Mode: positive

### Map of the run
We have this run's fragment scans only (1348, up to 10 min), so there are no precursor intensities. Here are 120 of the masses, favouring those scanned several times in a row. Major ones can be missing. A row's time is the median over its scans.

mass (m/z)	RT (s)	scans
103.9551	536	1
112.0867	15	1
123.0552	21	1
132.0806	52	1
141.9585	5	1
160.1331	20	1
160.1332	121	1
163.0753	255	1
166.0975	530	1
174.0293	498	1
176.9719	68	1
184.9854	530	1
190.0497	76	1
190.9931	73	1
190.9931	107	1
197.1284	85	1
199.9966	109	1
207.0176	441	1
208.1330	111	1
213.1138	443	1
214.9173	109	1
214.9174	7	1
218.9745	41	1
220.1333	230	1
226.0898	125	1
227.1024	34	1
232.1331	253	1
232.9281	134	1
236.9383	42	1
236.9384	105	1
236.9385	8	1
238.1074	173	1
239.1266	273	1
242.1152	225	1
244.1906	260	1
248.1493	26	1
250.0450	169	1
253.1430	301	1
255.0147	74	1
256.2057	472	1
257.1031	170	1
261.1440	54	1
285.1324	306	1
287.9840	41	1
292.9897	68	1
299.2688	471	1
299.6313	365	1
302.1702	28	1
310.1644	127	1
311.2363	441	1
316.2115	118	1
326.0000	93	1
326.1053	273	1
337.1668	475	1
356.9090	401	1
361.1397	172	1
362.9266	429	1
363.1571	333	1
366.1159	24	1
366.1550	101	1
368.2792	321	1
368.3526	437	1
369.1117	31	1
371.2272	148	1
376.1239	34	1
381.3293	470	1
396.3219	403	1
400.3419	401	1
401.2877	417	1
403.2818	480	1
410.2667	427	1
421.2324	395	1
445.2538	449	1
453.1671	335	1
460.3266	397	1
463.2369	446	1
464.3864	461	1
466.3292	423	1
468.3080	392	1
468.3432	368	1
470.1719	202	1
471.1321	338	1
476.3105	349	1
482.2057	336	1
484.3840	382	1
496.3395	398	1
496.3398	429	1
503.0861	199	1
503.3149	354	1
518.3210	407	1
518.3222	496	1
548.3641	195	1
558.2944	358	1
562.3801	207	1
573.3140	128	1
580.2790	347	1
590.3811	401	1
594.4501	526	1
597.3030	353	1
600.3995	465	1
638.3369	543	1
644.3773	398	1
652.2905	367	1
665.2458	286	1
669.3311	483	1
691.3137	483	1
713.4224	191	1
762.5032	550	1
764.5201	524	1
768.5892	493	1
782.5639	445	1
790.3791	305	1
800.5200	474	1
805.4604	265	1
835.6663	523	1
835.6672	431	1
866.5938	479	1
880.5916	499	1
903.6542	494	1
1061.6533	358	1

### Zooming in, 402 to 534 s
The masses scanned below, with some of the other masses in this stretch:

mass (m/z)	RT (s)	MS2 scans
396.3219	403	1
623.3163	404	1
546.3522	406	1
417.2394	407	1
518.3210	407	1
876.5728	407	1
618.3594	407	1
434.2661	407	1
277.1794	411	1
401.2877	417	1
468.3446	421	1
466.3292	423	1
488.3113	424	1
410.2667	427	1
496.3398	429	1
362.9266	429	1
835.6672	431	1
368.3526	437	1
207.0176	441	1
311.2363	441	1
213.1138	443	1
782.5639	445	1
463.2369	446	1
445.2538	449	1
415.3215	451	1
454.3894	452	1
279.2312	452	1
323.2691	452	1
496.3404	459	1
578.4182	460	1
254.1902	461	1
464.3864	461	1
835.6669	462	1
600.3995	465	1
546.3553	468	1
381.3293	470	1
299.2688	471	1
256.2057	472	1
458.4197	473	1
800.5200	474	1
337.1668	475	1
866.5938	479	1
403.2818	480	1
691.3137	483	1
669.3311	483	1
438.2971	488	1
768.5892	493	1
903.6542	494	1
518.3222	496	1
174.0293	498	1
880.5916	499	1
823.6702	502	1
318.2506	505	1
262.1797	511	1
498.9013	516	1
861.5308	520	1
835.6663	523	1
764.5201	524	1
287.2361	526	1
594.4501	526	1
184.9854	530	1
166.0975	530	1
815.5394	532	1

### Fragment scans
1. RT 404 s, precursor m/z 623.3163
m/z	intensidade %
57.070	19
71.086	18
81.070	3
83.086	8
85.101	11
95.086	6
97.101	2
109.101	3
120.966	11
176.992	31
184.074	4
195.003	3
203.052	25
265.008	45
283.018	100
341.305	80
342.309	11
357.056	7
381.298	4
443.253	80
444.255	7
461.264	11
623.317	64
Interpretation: Likely the lipid LPI 18:0 (C27H53O12P, [M+Na]+). (p = 0.77).
Peak assignments:
  57.070 C4H9+
  71.086 C5H11+
  83.086 C6H11+
  85.101 C6H13+
  95.086 C7H11+
  176.992 C3H7NaO5P+
  203.052 C6H12NaO6+
  265.008 C6H11NaO8P+
  283.018 C6H13NaO9P+
  341.305 C21H41O3+
  357.056 C9H19NaO11P+
  443.253 C21H41NaO6P+ loss of C6H12O6
  461.264 C21H43NaO7P+ loss of C6H10O5
  623.317 C27H53NaO12P+ (precursor)

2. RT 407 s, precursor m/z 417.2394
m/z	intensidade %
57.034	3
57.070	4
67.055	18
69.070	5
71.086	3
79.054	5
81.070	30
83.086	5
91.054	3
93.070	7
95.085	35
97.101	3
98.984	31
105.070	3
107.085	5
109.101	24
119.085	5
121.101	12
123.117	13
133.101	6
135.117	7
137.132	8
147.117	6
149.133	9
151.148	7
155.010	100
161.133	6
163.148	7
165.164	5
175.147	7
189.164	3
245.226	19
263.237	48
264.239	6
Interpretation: Tentative composition C21H38O6P+. (p = 0.64).
Peak assignments:
  57.070 C4H9+
  67.055 C5H7+
  69.070 C5H9+
  79.054 C6H7+
  81.070 C6H9+
  83.086 C6H11+
  93.070 C7H9+
  95.085 C7H11+
  98.984 H4O4P+
  107.085 C8H11+
  109.101 C8H13+
  119.085 C9H11+
  121.101 C9H13+
  123.117 C9H15+
  133.101 C10H13+
  135.117 C10H15+
  137.132 C10H17+
  147.117 C11H15+
  149.133 C11H17+
  151.148 C11H19+
  155.010 C3H8O5P+
  161.133 C12H17+
  163.148 C12H19+
  165.164 C12H21+
  175.147 C13H19+
  245.226 C18H29+ loss of C3H9O6P
  263.237 C18H31O+ loss of C3H7O5P
Structure candidates for C21H37O6P [M+H]+, most likely first:
  CPA(18:2(9Z,12Z)/0:0), CCCCCC=CCC=CCCCCCCCC(=O)OCC1COP(=O)(O)O1: 0.43
  none of these: 0.57

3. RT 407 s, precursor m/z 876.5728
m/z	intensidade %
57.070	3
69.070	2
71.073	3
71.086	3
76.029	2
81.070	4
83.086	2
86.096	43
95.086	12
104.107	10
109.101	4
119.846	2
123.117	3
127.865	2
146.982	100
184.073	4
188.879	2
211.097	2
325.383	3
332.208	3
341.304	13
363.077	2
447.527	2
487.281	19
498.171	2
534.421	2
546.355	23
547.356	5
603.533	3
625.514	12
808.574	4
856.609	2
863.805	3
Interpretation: Fragments with one fitting formula: 104.107 C5H14NO+, 95.086 C7H11+, 86.096 C5H12N+. Formula: undetermined. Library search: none.

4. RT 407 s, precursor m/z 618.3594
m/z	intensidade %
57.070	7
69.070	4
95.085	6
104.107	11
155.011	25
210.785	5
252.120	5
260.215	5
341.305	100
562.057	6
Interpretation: Appears at about the same time as scan 1, and together they fit one molecule, C27H53O12P, as [M+Na]+ there and [M+NH4]+ here. Tentatively the lipid LPI 18:0 (C27H53O12P, [M+NH4]+). (p = 0.56).
Peak assignments:
  57.070 C4H9+
  69.070 C5H9+
  95.085 C7H11+
  155.011 C3H8O5P+
  341.305 C21H41O3+

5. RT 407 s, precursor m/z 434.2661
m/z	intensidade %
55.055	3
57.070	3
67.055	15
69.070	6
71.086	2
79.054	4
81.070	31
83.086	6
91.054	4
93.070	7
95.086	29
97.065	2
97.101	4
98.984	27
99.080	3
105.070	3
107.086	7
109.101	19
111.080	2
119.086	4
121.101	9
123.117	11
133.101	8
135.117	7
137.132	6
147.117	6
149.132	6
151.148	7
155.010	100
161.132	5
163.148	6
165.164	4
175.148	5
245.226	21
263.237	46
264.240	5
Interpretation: Tentative composition C21H41NO6P+. (p = 0.53).
Peak assignments:
  67.055 C5H7+
  69.070 C5H9+
  79.054 C6H7+
  81.070 C6H9+
  83.086 C6H11+
  93.070 C7H9+
  95.086 C7H11+
  98.984 H4O4P+
  107.086 C8H11+
  109.101 C8H13+
  121.101 C9H13+
  123.117 C9H15+
  133.101 C10H13+
  135.117 C10H15+
  137.132 C10H17+
  147.117 C11H15+
  149.132 C11H17+
  151.148 C11H19+
  155.010 C3H8O5P+
  161.132 C12H17+
  163.148 C12H19+
  175.148 C13H19+
  245.226 C18H29+
  263.237 C18H31O+ loss of C3H10NO5P
Structure candidates for C21H37O6P [M+NH4]+, most likely first:
  CPA(18:2(9Z,12Z)/0:0), CCCCCC=CCC=CCCCCCCCC(=O)OCC1COP(=O)(O)O1: 0.44
  none of these: 0.56

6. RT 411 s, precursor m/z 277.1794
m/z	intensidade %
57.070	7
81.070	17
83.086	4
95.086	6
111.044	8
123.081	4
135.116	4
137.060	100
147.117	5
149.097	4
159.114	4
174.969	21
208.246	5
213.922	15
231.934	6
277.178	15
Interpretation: Tentatively shogaol, CCCCCC=CC(=O)CCc1ccc(O)c(OC)c1 or a related isomer (C17H24O3, [M+H]+). (p = 0.53).
Peak assignments:
  57.070 C4H9+
  81.070 C6H9+ loss of C11H16O3
  83.086 C6H11+ loss of C11H14O3
  95.086 C7H11+ loss of C10H14O3
  111.044 C6H7O2+ loss of C11H18O
  123.081 C8H11O+ loss of C9H14O2
  137.060 C8H9O2+ loss of C9H16O
  147.117 C11H15+ loss of C6H10O3
  277.178 C17H25O3+ (precursor)
Structure candidates for C17H24O3 [M+H]+, most likely first:
  shogaol, CCCCCC=CC(=O)CCc1ccc(O)c(OC)c1: 0.22
  2-(4-hydroxyphenyl)ethenyl nonanoate, CCCCCCCCC(=O)OC=Cc1ccc(O)cc1: 0.05
  none of these: 0.73

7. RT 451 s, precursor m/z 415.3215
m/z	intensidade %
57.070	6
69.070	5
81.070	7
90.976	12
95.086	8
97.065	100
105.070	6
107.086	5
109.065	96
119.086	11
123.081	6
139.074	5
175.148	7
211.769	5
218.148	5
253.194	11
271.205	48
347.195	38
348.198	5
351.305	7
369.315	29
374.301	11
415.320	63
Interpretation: Likely formula C27H42O3 ([M+H]+, ion C27H43O3+). (p = 0.97).
Peak assignments:
  57.070 C4H9+
  69.070 C5H9+
  81.070 C6H9+
  95.086 C7H11+
  97.065 C6H9O+
  105.070 C8H9+
  107.086 C8H11+
  109.065 C7H9O+
  119.086 C9H11+
  123.081 C8H11O+
  175.148 C13H19+
  271.205 C19H27O+ loss of C8H16O2
  351.305 C26H39+ loss of CH2O2 + H2O
  369.315 C26H41O+ loss of CH2O2
  415.320 C27H43O3+ (precursor)
Structure candidates for C27H42O3 [M+H]+, most likely first:
  CC(C)CCCC(C(=O)O)C1CCC2C3CCC4=CC(=O)CCC4(C)C3CCC12C (in silico): 0.16
  Delta4-dafachronate, CC(CCCC(C)C1CCC2C3CCC4=CC(=O)CCC4(C)C3CCC12C)C(=O)O: 0.10
  CC(CO)CCC1OC2CC3C4CCC5=CC(=O)CCC5(C)C4CCC3(C)C2C1C: 0.03
  CC(CO)CCCC(C)C1C(=O)CC2C3CCC4=CC(=O)CCC4(C)C3CCC21C: 0.03
  none of these: 0.68

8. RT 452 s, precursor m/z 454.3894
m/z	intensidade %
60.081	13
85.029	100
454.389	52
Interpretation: The ion is C27H52NO4+. (p = 1.00).
Peak assignments:
  60.081 C3H10N+
  85.029 C4H5O2+
  454.389 C27H52NO4+ (precursor)

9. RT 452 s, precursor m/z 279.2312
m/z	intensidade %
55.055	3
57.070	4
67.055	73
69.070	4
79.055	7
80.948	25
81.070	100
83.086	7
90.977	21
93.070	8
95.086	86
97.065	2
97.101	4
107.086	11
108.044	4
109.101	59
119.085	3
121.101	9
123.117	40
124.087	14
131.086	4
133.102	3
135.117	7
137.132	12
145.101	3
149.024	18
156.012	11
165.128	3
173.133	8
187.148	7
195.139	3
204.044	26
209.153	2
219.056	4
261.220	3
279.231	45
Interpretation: The ion is C18H31O2+. (p = 1.00).
Peak assignments:
  57.070 C4H9+
  67.055 C5H7+
  79.055 C6H7+
  81.070 C6H9+ loss of C12H22O2
  83.086 C6H11+ loss of C12H20O2
  93.070 C7H9+ loss of C11H22O2
  95.086 C7H11+ loss of C11H20O2
  107.086 C8H11+ loss of C10H20O2
  109.101 C8H13+ loss of C10H18O2
  121.101 C9H13+ loss of C9H18O2
  123.117 C9H15+ loss of C9H16O2
  131.086 C10H11+
  135.117 C10H15+ loss of C8H16O2
  137.132 C10H17+ loss of C8H14O2
  279.231 C18H31O2+ (precursor)

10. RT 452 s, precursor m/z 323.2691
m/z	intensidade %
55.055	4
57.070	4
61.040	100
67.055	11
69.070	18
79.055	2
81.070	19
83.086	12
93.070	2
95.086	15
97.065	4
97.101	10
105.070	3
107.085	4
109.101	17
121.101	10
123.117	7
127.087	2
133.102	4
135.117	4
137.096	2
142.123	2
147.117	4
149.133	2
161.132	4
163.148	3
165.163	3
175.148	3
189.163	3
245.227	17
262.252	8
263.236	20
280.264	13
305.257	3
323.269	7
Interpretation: Precursor ion composition C19H35N2O2+; no structure assigned.
Peak assignments:
  55.055 C4H7+
  57.070 C4H9+
  67.055 C5H7+
  69.070 C5H9+
  81.070 C6H9+
  83.086 C6H11+
  95.086 C7H11+
  97.101 C7H13+
  109.101 C8H13+
  121.101 C9H13+
  123.117 C9H15+
  133.102 C10H13+ loss of C9H22N2O2
  245.227 C18H29+ loss of CH6N2O2
  280.264 C18H34NO+ loss of HNCO
  323.269 C19H35N2O2+ (precursor)

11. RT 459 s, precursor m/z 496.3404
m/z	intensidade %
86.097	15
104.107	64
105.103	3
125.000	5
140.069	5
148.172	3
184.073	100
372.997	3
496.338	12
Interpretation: [M+H]+ of LPC 16:0, C24H50NO7P (rule-based lipid annotation).
Peak assignments:
  86.097 C5H12N+
  104.107 C5H14NO+
  125.000 C2H6O4P+
  184.073 C5H15NO4P+
  496.338 C24H51NO7P+ (precursor)

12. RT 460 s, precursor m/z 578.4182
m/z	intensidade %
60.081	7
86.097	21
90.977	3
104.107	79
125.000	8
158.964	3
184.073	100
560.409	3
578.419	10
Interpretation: Level 3: LPC 22:1 | C30H60NO7P | [M+H]+.
Peak assignments:
  60.081 C3H10N+
  86.097 C5H12N+
  104.107 C5H14NO+
  125.000 C2H6O4P+
  184.073 C5H15NO4P+
  578.419 C30H61NO7P+ (precursor)

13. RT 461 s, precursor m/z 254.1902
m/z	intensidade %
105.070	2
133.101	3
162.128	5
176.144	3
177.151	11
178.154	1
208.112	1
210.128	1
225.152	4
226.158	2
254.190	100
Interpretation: The ion is C18H24N+. (p = 0.98).
Peak assignments:
  105.070 C8H9+ loss of C10H15N
  133.101 C10H13+ loss of C8H11N
  162.128 C11H16N+ loss of C7H8
  176.144 C12H18N+ loss of C6H6
  177.151 C12H19N+•
  210.128 C15H16N+ loss of C3H8
  225.152 C16H19N+•
  226.158 C16H20N+ loss of C2H4
  254.190 C18H24N+ (precursor)

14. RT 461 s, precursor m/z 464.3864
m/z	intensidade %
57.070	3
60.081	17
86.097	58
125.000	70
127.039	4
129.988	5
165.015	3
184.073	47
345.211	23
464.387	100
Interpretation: The ion is C25H55NO4P+. (p = 1.00).
Peak assignments:
  57.070 C4H9+
  60.081 C3H10N+
  86.097 C5H12N+
  125.000 C2H6O4P+
  184.073 C5H15NO4P+
  464.387 C25H55NO4P+ (precursor)

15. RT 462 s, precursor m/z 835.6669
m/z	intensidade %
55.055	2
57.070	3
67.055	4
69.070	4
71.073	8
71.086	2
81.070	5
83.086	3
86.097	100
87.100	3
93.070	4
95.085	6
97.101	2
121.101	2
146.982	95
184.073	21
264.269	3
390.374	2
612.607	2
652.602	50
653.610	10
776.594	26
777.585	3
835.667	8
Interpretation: Likely formula C47H93N2O6P ([M+Na]+, ion C47H93N2NaO6P+). (p = 0.97).
Peak assignments:
  67.055 C5H7+
  81.070 C6H9+
  86.097 C5H12N+
  95.085 C7H11+
  146.982 C2H5NaO4P+
  776.594 C44H84NNaO6P+ loss of C3H9N
  835.667 C47H93N2NaO6P+ (precursor)

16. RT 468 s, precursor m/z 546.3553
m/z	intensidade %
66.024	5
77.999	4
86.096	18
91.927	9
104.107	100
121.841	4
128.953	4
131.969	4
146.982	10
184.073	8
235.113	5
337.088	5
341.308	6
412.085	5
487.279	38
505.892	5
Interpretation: Likely formula C26H54NO7P ([M+Na]+, ion C26H54NNaO7P+). (p = 0.94).
Peak assignments:
  86.096 C5H12N+
  104.107 C5H14NO+
  146.982 C2H5NaO4P+
  487.279 C23H45NaO7P+ loss of C3H9N

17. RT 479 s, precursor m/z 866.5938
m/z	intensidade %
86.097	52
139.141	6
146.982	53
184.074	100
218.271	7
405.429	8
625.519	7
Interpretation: Tentatively the lipid PC 40:6;O2 (C48H84NO10P, [M+H]+). (p = 0.60).
Peak assignments:
  86.097 C5H12N+
  184.074 C5H15NO4P+

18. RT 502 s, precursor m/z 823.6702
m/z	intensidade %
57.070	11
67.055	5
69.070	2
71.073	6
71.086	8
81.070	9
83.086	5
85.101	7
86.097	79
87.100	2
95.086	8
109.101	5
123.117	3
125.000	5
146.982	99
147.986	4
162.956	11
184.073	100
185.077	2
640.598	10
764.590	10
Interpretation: Tentative composition C46H93N2NaO6P+. (p = 0.58).
Peak assignments:
  57.070 C4H9+
  67.055 C5H7+
  71.086 C5H11+
  81.070 C6H9+
  83.086 C6H11+
  85.101 C6H13+
  86.097 C5H12N+
  95.086 C7H11+
  109.101 C8H13+
  146.982 C2H5NaO4P+
  640.598 C41H79NNaO2+ loss of C5H14NO4P

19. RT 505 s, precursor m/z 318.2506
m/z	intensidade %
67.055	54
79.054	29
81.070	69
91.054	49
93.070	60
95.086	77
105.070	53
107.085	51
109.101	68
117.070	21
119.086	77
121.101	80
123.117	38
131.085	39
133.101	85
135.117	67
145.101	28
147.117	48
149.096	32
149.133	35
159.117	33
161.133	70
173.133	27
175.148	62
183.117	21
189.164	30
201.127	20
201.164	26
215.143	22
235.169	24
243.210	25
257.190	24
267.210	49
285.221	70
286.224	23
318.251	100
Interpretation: The ion is C21H33O2+. What was isolated is the M+1 isotope of that ion. (p = 0.96)

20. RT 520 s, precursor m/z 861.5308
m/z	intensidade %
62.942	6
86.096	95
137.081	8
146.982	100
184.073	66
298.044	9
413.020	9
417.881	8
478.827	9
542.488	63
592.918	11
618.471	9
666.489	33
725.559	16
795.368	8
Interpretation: Fragments with one fitting formula: 137.081 C5H13O4+, 86.096 C5H12N+. Formula: undetermined. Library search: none.

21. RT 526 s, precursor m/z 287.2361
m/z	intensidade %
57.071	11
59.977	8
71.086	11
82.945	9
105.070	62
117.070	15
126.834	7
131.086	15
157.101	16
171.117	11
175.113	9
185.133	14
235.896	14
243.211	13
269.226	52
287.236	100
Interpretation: Tentative composition C20H31O+. This scan alone may not settle the call. (p = 0.83).
Peak assignments:
  57.071 C4H9+
  71.086 C5H11+
  105.070 C8H9+ loss of C12H22O
  117.070 C9H9+ loss of C11H22O
  131.086 C10H11+ loss of C10H20O
  157.101 C12H13+ loss of C8H18O
  171.117 C13H15+ loss of C7H16O
  175.113 C12H15O+ loss of C8H16
  185.133 C14H17+ loss of C6H14O
  243.211 C18H27+ loss of C2H4O
  269.226 C20H29+ loss of H2O
  287.236 C20H31O+ (precursor)

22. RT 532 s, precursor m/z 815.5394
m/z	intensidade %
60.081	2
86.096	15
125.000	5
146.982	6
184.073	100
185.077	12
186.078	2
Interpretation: The ion is C45H78NNaO8P+. (p = 0.90) Likely class: Glycerophospholipids. What was isolated is the M+1 isotope of that ion.

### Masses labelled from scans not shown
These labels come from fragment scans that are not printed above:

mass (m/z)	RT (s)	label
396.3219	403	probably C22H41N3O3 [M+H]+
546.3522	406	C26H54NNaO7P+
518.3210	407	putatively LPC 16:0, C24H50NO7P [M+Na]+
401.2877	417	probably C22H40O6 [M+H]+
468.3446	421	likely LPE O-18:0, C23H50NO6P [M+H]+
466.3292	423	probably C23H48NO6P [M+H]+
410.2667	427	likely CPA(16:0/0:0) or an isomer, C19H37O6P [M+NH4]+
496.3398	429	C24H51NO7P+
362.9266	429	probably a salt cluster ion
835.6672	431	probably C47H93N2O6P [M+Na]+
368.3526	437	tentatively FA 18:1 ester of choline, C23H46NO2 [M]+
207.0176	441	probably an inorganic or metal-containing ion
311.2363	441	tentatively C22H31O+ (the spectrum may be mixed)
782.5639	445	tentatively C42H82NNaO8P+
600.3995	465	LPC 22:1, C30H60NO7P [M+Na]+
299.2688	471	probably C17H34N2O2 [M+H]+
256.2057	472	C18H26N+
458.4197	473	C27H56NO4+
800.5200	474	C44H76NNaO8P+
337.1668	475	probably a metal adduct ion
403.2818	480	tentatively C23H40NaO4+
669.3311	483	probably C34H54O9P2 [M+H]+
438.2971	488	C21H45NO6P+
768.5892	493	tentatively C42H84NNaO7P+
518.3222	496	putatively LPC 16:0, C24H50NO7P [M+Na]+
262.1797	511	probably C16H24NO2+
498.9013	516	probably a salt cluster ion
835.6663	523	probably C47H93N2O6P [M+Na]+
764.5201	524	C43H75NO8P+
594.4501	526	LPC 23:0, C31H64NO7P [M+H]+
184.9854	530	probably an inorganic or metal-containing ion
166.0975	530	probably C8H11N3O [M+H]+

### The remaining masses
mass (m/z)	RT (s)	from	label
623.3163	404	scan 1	likely LPI 18:0, C27H53O12P [M+Na]+
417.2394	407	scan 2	tentatively C21H38O6P+
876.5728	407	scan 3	unassigned
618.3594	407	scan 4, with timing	probably [M+NH4]+ of the molecule that gives 623.3163 (likely LPI 18:0)
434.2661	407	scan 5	tentatively C21H41NO6P+
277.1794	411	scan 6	tentatively shogaol or an isomer, C17H24O3 [M+H]+
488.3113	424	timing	probably [M+Na]+ of the molecule that gives 466.3292 (C23H48NO6P)
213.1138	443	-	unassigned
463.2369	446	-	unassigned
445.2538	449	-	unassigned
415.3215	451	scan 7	probably C27H42O3 [M+H]+
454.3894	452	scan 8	C27H52NO4+
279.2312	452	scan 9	C18H31O2+
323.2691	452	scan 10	C19H35N2O2+
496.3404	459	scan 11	LPC 16:0, C24H50NO7P [M+H]+
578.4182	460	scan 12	LPC 22:1, C30H60NO7P [M+H]+
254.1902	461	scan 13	C18H24N+
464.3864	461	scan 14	C25H55NO4P+
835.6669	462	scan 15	probably C47H93N2O6P [M+Na]+
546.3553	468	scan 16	probably C26H54NO7P [M+Na]+
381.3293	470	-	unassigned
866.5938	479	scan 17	tentatively PC 40:6;O2, C48H84NO10P [M+H]+
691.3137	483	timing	probably [M+Na]+ of the molecule that gives 669.3311 (C34H54O9P2)
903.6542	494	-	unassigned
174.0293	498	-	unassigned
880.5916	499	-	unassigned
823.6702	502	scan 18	tentatively C46H93N2NaO6P+
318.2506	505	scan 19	perhaps an isotope peak of C21H33O2+
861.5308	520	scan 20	unassigned
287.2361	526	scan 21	tentatively C20H31O+
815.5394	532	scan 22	perhaps an isotope peak of C45H78NNaO8P+

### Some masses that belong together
- At 404 s, 2 masses probably come from one molecule, likely LPI 18:0 (C27H53O12P): 623.3163 [M+Na]+ and 618.3594 [M+NH4]+.
- At 423 s, 2 masses probably come from one molecule, C23H48NO6P: 466.3292 [M+H]+ and 488.3113 [M+Na]+.
- At 483 s, 2 masses probably come from one molecule, C34H54O9P2: 669.3311 [M+H]+ and 691.3137 [M+Na]+.